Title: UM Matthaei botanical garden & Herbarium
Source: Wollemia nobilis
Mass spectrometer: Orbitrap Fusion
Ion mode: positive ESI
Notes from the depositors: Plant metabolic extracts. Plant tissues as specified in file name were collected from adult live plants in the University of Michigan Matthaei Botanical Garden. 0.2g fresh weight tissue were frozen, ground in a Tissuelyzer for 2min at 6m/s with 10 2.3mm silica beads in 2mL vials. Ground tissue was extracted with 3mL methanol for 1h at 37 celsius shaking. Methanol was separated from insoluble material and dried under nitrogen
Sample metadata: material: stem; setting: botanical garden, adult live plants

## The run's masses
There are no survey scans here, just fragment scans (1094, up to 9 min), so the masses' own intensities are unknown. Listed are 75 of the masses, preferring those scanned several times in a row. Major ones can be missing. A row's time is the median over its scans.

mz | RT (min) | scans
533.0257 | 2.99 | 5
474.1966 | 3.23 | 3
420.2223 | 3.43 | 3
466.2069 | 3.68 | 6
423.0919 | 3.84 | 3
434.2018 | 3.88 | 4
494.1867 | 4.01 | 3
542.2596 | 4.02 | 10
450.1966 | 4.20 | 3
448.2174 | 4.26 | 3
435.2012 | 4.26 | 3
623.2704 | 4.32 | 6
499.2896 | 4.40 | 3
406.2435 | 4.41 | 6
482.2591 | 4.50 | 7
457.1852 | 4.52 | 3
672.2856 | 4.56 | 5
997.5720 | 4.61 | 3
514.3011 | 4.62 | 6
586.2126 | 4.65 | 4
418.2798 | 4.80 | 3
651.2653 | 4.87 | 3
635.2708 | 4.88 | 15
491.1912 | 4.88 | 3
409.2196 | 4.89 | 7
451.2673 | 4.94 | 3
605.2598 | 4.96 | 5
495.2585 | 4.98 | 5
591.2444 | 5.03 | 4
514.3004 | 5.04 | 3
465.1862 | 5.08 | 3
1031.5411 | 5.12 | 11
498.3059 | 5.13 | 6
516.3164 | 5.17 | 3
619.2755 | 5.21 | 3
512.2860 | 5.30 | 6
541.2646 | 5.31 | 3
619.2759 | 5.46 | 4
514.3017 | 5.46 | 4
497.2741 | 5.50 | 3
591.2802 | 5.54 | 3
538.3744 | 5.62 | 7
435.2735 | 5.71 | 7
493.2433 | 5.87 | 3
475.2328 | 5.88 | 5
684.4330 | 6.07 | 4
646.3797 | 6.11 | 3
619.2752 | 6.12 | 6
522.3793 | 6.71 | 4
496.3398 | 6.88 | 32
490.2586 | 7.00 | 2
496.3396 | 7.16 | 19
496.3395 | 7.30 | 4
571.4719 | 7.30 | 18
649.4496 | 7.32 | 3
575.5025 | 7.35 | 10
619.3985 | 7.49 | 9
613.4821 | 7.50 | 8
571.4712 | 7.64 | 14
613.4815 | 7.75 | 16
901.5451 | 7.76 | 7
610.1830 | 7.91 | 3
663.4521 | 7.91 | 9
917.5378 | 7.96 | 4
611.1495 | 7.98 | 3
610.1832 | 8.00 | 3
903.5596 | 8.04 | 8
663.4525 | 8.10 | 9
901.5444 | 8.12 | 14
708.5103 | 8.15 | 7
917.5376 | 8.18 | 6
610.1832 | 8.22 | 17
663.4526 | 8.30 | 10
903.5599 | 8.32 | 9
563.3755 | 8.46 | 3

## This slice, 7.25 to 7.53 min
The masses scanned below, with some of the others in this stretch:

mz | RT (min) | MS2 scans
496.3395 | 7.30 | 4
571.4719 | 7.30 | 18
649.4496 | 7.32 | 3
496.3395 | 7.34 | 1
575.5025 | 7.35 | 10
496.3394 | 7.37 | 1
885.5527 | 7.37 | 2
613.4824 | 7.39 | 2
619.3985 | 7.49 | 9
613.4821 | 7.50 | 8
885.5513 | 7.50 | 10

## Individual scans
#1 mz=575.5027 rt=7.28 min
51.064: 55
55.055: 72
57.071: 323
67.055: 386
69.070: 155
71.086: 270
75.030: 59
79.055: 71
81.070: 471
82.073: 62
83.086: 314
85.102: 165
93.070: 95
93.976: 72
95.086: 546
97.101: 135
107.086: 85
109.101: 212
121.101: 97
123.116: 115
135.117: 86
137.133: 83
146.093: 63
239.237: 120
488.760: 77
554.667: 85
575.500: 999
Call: Ion C37H67O4+, likely [M+H-H2O]+ of C37H68O5; structure open. Estimated probability 0.92. Class: Glycerolipids.
Assigned peaks: m/z 575.500 C37H67O4+ (precursor); m/z 239.237 C16H31O+; m/z 137.133 C10H17+; m/z 135.117 C10H15+; m/z 123.116 C9H15+; m/z 121.101 C9H13+; m/z 109.101 C8H13+; m/z 107.086 C8H11+; m/z 97.101 C7H13+; m/z 95.086 C7H11+; m/z 93.070 C7H9+; m/z 85.102 C6H13+; m/z 83.086 C6H11+; m/z 81.070 C6H9+; m/z 79.055 C6H7+; m/z 71.086 C5H11+; m/z 69.070 C5H9+; m/z 67.055 C5H7+; m/z 57.071 C4H9+; m/z 55.055 C4H7+

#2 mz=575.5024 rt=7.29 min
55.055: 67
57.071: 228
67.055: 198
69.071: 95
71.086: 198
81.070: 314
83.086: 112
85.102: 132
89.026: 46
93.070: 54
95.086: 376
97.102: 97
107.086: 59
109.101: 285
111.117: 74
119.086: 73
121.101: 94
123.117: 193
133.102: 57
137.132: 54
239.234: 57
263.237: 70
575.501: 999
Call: Ion C37H67O4+, likely [M+H-H2O]+ of C37H68O5; structure open. Estimated probability 0.94. Class: Glycerolipids.
Assigned peaks: m/z 575.501 C37H67O4+ (precursor); m/z 263.237 C18H31O+; m/z 137.132 C10H17+; m/z 133.102 C10H13+; m/z 123.117 C9H15+; m/z 121.101 C9H13+; m/z 119.086 C9H11+; m/z 111.117 C8H15+; m/z 109.101 C8H13+; m/z 107.086 C8H11+; m/z 97.102 C7H13+; m/z 95.086 C7H11+; m/z 93.070 C7H9+; m/z 85.102 C6H13+; m/z 83.086 C6H11+; m/z 81.070 C6H9+; m/z 71.086 C5H11+; m/z 69.071 C5H9+; m/z 67.055 C5H7+; m/z 57.071 C4H9+; m/z 55.055 C4H7+

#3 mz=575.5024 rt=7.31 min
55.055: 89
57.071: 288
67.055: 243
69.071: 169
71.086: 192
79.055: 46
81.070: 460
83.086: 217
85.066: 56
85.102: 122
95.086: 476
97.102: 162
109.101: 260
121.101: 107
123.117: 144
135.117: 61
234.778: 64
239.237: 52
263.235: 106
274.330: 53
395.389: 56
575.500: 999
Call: Ion C37H67O4+, likely [M+H-H2O]+ of C37H68O5; structure open. Estimated probability 0.82.
Assigned peaks: m/z 575.500 C37H67O4+ (precursor); m/z 395.389 C26H51O2+; m/z 239.237 C16H31O+; m/z 135.117 C10H15+; m/z 123.117 C9H15+; m/z 121.101 C9H13+; m/z 109.101 C8H13+; m/z 97.102 C7H13+; m/z 95.086 C7H11+; m/z 85.102 C6H13+; m/z 83.086 C6H11+; m/z 81.070 C6H9+; m/z 79.055 C6H7+; m/z 71.086 C5H11+; m/z 69.071 C5H9+; m/z 67.055 C5H7+; m/z 57.071 C4H9+; m/z 55.055 C4H7+

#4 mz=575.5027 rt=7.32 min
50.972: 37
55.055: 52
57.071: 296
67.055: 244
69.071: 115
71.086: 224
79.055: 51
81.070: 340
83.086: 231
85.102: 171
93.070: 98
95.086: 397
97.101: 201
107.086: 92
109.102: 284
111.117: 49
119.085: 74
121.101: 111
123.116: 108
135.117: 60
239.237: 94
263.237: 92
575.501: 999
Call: Ion C37H67O4+, likely [M+H-H2O]+ of C37H68O5; structure open. Estimated probability 0.94. Class: Glycerolipids.
Assigned peaks: m/z 575.501 C37H67O4+ (precursor); m/z 263.237 C18H31O+; m/z 239.237 C16H31O+; m/z 135.117 C10H15+; m/z 123.116 C9H15+; m/z 121.101 C9H13+; m/z 119.085 C9H11+; m/z 111.117 C8H15+; m/z 109.102 C8H13+; m/z 107.086 C8H11+; m/z 97.101 C7H13+; m/z 95.086 C7H11+; m/z 93.070 C7H9+; m/z 85.102 C6H13+; m/z 83.086 C6H11+; m/z 81.070 C6H9+; m/z 79.055 C6H7+; m/z 71.086 C5H11+; m/z 69.071 C5H9+; m/z 67.055 C5H7+; m/z 57.071 C4H9+; m/z 55.055 C4H7+

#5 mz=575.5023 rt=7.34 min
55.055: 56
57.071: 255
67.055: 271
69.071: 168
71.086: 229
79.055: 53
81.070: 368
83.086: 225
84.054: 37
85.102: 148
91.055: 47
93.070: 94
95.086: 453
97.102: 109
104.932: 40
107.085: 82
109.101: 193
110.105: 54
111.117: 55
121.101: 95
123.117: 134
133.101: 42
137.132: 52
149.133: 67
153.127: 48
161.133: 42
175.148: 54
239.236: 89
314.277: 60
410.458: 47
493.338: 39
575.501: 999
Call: Ion C37H67O4+, likely [M+H-H2O]+ of C37H68O5; structure open. Estimated probability 0.93. Class: Glycerolipids.
Assigned peaks: m/z 575.501 C37H67O4+ (precursor); m/z 239.236 C16H31O+; m/z 175.148 C13H19+; m/z 161.133 C12H17+; m/z 153.127 C10H17O+; m/z 149.133 C11H17+; m/z 137.132 C10H17+; m/z 133.101 C10H13+; m/z 123.117 C9H15+; m/z 121.101 C9H13+; m/z 111.117 C8H15+; m/z 109.101 C8H13+; m/z 107.085 C8H11+; m/z 97.102 C7H13+; m/z 95.086 C7H11+; m/z 93.070 C7H9+; m/z 91.055 C7H7+; m/z 85.102 C6H13+; m/z 83.086 C6H11+; m/z 81.070 C6H9+; m/z 79.055 C6H7+; m/z 71.086 C5H11+; m/z 69.071 C5H9+; m/z 67.055 C5H7+; m/z 57.071 C4H9+; m/z 55.055 C4H7+

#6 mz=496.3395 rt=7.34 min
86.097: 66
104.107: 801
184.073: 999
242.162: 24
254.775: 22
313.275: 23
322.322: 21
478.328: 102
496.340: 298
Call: lysophosphatidylcholine; LPC 16:0; C24H50NO7P; [M+H]+.
Assigned peaks: m/z 496.340 C24H51NO7P+ (precursor); m/z 478.328 C24H49NO6P+ loss of H2O; m/z 184.073 C5H15NO4P+; m/z 104.107 C5H14NO+; m/z 86.097 C5H12N+

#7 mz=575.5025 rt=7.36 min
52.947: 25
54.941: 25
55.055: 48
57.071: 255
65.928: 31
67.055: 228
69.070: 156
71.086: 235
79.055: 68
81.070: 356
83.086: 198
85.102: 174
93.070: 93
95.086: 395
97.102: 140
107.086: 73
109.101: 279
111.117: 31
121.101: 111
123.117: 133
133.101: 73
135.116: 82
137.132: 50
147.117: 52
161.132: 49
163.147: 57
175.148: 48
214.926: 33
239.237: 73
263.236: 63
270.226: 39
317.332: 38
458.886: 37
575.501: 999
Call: Ion C37H67O4+, likely [M+H-H2O]+ of C37H68O5; structure open. Estimated probability 0.94. Class: Glycerolipids.
Assigned peaks: m/z 575.501 C37H67O4+ (precursor); m/z 263.236 C18H31O+; m/z 239.237 C16H31O+; m/z 175.148 C13H19+; m/z 163.147 C12H19+; m/z 161.132 C12H17+; m/z 147.117 C11H15+; m/z 137.132 C10H17+; m/z 135.116 C10H15+; m/z 133.101 C10H13+; m/z 123.117 C9H15+; m/z 121.101 C9H13+; m/z 111.117 C8H15+; m/z 109.101 C8H13+; m/z 107.086 C8H11+; m/z 97.102 C7H13+; m/z 95.086 C7H11+; m/z 93.070 C7H9+; m/z 85.102 C6H13+; m/z 83.086 C6H11+; m/z 81.070 C6H9+; m/z 79.055 C6H7+; m/z 71.086 C5H11+; m/z 69.070 C5H9+; m/z 67.055 C5H7+; m/z 57.071 C4H9+; m/z 55.055 C4H7+

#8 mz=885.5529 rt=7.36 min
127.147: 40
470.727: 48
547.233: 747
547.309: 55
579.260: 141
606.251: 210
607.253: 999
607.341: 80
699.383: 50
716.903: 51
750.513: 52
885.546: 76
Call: [M+H]+ of C55H72N4O6; a weak lead is Pheophytin-b, C=Cc1c(C)c2cc3nc(c4c5[nH]c(cc6nc(cc1[nH]2)C(C=O)=C6CC)c(C)c5C(=O)C4C(=O)OC)C(CCC(=O)OCC=C(C)CCCC(C)CCCC(C)CCCC(C)C)C3C or something close to it. Estimated probability 0.65.
Assigned peaks: m/z 885.546 C55H73N4O6+ (precursor); m/z 607.253 C35H35N4O6+; m/z 579.260 C34H35N4O5+; m/z 547.233 C33H31N4O4+; m/z 127.147 C9H19+

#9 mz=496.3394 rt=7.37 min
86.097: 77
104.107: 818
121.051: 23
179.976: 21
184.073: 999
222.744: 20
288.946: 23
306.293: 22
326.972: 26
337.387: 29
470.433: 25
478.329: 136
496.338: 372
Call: Lipid: LPC 16:0 (C24H50NO7P, [M+H]+).
Assigned peaks: m/z 496.338 C24H51NO7P+ (precursor); m/z 478.329 C24H49NO6P+ loss of H2O; m/z 184.073 C5H15NO4P+; m/z 104.107 C5H14NO+; m/z 86.097 C5H12N+

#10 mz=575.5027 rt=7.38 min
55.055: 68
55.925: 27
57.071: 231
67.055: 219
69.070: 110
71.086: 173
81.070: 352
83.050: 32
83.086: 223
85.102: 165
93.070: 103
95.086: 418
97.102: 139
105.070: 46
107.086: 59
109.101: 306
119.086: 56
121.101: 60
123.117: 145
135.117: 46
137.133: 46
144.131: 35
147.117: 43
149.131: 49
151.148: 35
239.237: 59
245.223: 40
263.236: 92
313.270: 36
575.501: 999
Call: Ion C37H67O4+, likely [M+H-H2O]+ of C37H68O5; structure open. Estimated probability 0.94. Class: Glycerolipids.
Assigned peaks: m/z 575.501 C37H67O4+ (precursor); m/z 263.236 C18H31O+; m/z 239.237 C16H31O+; m/z 151.148 C11H19+; m/z 147.117 C11H15+; m/z 137.133 C10H17+; m/z 135.117 C10H15+; m/z 123.117 C9H15+; m/z 121.101 C9H13+; m/z 119.086 C9H11+; m/z 109.101 C8H13+; m/z 107.086 C8H11+; m/z 105.070 C8H9+; m/z 97.102 C7H13+; m/z 95.086 C7H11+; m/z 93.070 C7H9+; m/z 85.102 C6H13+; m/z 83.086 C6H11+; m/z 81.070 C6H9+; m/z 71.086 C5H11+; m/z 69.070 C5H9+; m/z 67.055 C5H7+; m/z 57.071 C4H9+; m/z 55.055 C4H7+

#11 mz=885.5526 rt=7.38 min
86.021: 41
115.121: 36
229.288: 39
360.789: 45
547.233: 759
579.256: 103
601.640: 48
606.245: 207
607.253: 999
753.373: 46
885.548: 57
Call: [M+H]+ of C55H72N4O6; a weak lead is Pheophytin-b, C=Cc1c(C)c2cc3nc(c4c5[nH]c(cc6nc(cc1[nH]2)C(C=O)=C6CC)c(C)c5C(=O)C4C(=O)OC)C(CCC(=O)OCC=C(C)CCCC(C)CCCC(C)CCCC(C)C)C3C or something close to it. Estimated probability 0.65. Class: Tetrapyrroles and derivatives.
Assigned peaks: m/z 885.548 C55H73N4O6+ (precursor); m/z 607.253 C35H35N4O6+; m/z 606.245 C35H34N4O6+•; m/z 547.233 C33H31N4O4+

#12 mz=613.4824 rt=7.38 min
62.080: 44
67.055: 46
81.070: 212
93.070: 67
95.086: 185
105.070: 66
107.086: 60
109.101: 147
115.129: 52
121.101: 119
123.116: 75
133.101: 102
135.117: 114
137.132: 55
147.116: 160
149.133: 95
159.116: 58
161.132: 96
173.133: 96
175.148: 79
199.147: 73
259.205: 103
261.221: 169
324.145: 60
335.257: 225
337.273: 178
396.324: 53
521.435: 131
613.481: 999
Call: Ion C39H65O5+, likely [M+H]+ of C39H64O5; structure open. Estimated probability 0.93.
Assigned peaks: m/z 613.481 C39H65O5+ (precursor); m/z 521.435 C36H57O2+ loss of C3H8O3; m/z 337.273 C21H37O3+; m/z 335.257 C21H35O3+; m/z 261.221 C18H29O+; m/z 259.205 C18H27O+; m/z 175.148 C13H19+; m/z 173.133 C13H17+; m/z 161.132 C12H17+; m/z 159.116 C12H15+; m/z 149.133 C11H17+; m/z 147.116 C11H15+; m/z 137.132 C10H17+; m/z 135.117 C10H15+; m/z 133.101 C10H13+; m/z 123.116 C9H15+; m/z 121.101 C9H13+; m/z 109.101 C8H13+; m/z 107.086 C8H11+; m/z 105.070 C8H9+; m/z 95.086 C7H11+; m/z 93.070 C7H9+; m/z 81.070 C6H9+; m/z 67.055 C5H7+

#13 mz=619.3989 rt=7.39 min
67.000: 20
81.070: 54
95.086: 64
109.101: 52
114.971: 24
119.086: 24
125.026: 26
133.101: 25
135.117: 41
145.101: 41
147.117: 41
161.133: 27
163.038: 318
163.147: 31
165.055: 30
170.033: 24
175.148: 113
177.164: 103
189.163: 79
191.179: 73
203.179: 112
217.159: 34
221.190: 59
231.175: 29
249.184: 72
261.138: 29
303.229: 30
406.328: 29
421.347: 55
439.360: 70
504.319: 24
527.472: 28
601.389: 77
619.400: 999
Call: Composition C39H55O6+; not identified further. Estimated probability 1.00. Class: Prenol lipids.
Assigned peaks: m/z 619.400 C39H55O6+ (precursor); m/z 601.389 C39H53O5+ loss of H2O; m/z 421.347 C30H45O+; m/z 249.184 C16H25O2+; m/z 221.190 C15H25O+; m/z 217.159 C15H21O+; m/z 203.179 C15H23+; m/z 191.179 C14H23+; m/z 189.163 C14H21+; m/z 177.164 C13H21+; m/z 175.148 C13H19+; m/z 165.055 C9H9O3+; m/z 163.147 C12H19+; m/z 163.038 C9H7O3+; m/z 161.133 C12H17+; m/z 147.117 C11H15+; m/z 145.101 C11H13+; m/z 135.117 C10H15+; m/z 133.101 C10H13+; m/z 119.086 C9H11+; m/z 109.101 C8H13+; m/z 95.086 C7H11+; m/z 81.070 C6H9+

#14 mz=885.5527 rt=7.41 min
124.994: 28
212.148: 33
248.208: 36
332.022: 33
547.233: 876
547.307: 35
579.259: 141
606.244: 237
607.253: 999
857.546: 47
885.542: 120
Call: [M+H]+ of C55H72N4O6; a weak lead is Pheophytin-b, C=Cc1c(C)c2cc3nc(c4c5[nH]c(cc6nc(cc1[nH]2)C(C=O)=C6CC)c(C)c5C(=O)C4C(=O)OC)C(CCC(=O)OCC=C(C)CCCC(C)CCCC(C)CCCC(C)C)C3C or something close to it. Estimated probability 0.66. Class: Tetrapyrroles and derivatives.
Assigned peaks: m/z 885.542 C55H73N4O6+ (precursor); m/z 607.253 C35H35N4O6+; m/z 606.244 C35H34N4O6+•; m/z 579.259 C34H35N4O5+; m/z 547.233 C33H31N4O4+

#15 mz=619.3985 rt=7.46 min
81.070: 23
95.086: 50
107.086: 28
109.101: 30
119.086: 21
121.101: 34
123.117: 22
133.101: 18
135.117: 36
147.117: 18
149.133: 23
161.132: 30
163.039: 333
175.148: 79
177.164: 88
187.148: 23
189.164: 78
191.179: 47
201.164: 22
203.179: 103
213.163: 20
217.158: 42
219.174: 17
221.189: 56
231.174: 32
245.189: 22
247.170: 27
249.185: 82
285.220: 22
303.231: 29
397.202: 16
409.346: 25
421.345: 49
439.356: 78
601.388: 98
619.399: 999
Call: [M+H]+ of C39H54O6; a weak lead is 3beta-O-cis-caffeoylbetulinic acid, C=C(C)C1CCC2(C(=O)O)CCC3(C)C(CCC4C5(C)CCC(OC(=O)C=Cc6ccc(O)c(O)c6)C(C)(C)C5CCC43C)C12 or something close to it. Estimated probability 0.63.
Chance of each structure for C39H54O6 [M+H]+: 3beta-O-cis-caffeoylbetulinic acid, C=C(C)C1CCC2(C(=O)O)CCC3(C)C(CCC4C5(C)CCC(OC(=O)C=Cc6ccc(O)c(O)c6)C(C)(C)C5CCC43C)C12: 29%; something else: 71%
Assigned peaks: m/z 619.399 C39H55O6+ (precursor); m/z 601.388 C39H53O5+ loss of H2O; m/z 439.356 C30H47O2+; m/z 421.345 C30H45O+; m/z 409.346 C29H45O+; m/z 397.202 C24H29O5+; m/z 303.231 C20H31O2+; m/z 285.220 C20H29O+; m/z 249.185 C16H25O2+; m/z 247.170 C16H23O2+; m/z 245.189 C17H25O+; m/z 231.174 C16H23O+; m/z 221.189 C15H25O+; m/z 219.174 C15H23O+; m/z 217.158 C15H21O+; m/z 213.163 C16H21+; m/z 203.179 C15H23+; m/z 201.164 C15H21+; m/z 191.179 C14H23+; m/z 189.164 C14H21+; m/z 187.148 C14H19+; m/z 177.164 C13H21+; m/z 175.148 C13H19+; m/z 163.039 C9H7O3+; m/z 161.132 C12H17+; m/z 149.133 C11H17+; m/z 147.117 C11H15+; m/z 135.117 C10H15+; m/z 133.101 C10H13+; m/z 123.117 C9H15+; m/z 121.101 C9H13+; m/z 119.086 C9H11+; m/z 109.101 C8H13+; m/z 107.086 C8H11+; m/z 95.086 C7H11+; m/z 81.070 C6H9+

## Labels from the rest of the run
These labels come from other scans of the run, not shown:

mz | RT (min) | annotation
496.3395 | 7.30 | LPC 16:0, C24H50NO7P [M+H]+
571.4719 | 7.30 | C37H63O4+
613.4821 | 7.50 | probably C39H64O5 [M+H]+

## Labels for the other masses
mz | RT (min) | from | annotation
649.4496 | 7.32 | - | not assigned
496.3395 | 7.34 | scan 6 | LPC 16:0, C24H50NO7P [M+H]+
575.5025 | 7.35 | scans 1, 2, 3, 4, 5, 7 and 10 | probably C37H68O5 [M+H-H2O]+
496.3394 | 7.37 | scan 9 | LPC 16:0, C24H50NO7P [M+H]+
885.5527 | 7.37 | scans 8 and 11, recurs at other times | tentatively Pheophytin-b or an isomer, C55H72N4O6 [M+H]+ (perhaps background, or a peak's tail)
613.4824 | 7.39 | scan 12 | probably C39H64O5 [M+H]+
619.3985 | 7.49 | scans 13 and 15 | tentatively 3beta-O-cis-caffeoylbetulinic acid or an isomer, C39H54O6 [M+H]+
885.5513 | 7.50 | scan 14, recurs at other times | tentatively Pheophytin-b or an isomer, C55H72N4O6 [M+H]+ (perhaps background, or a peak's tail)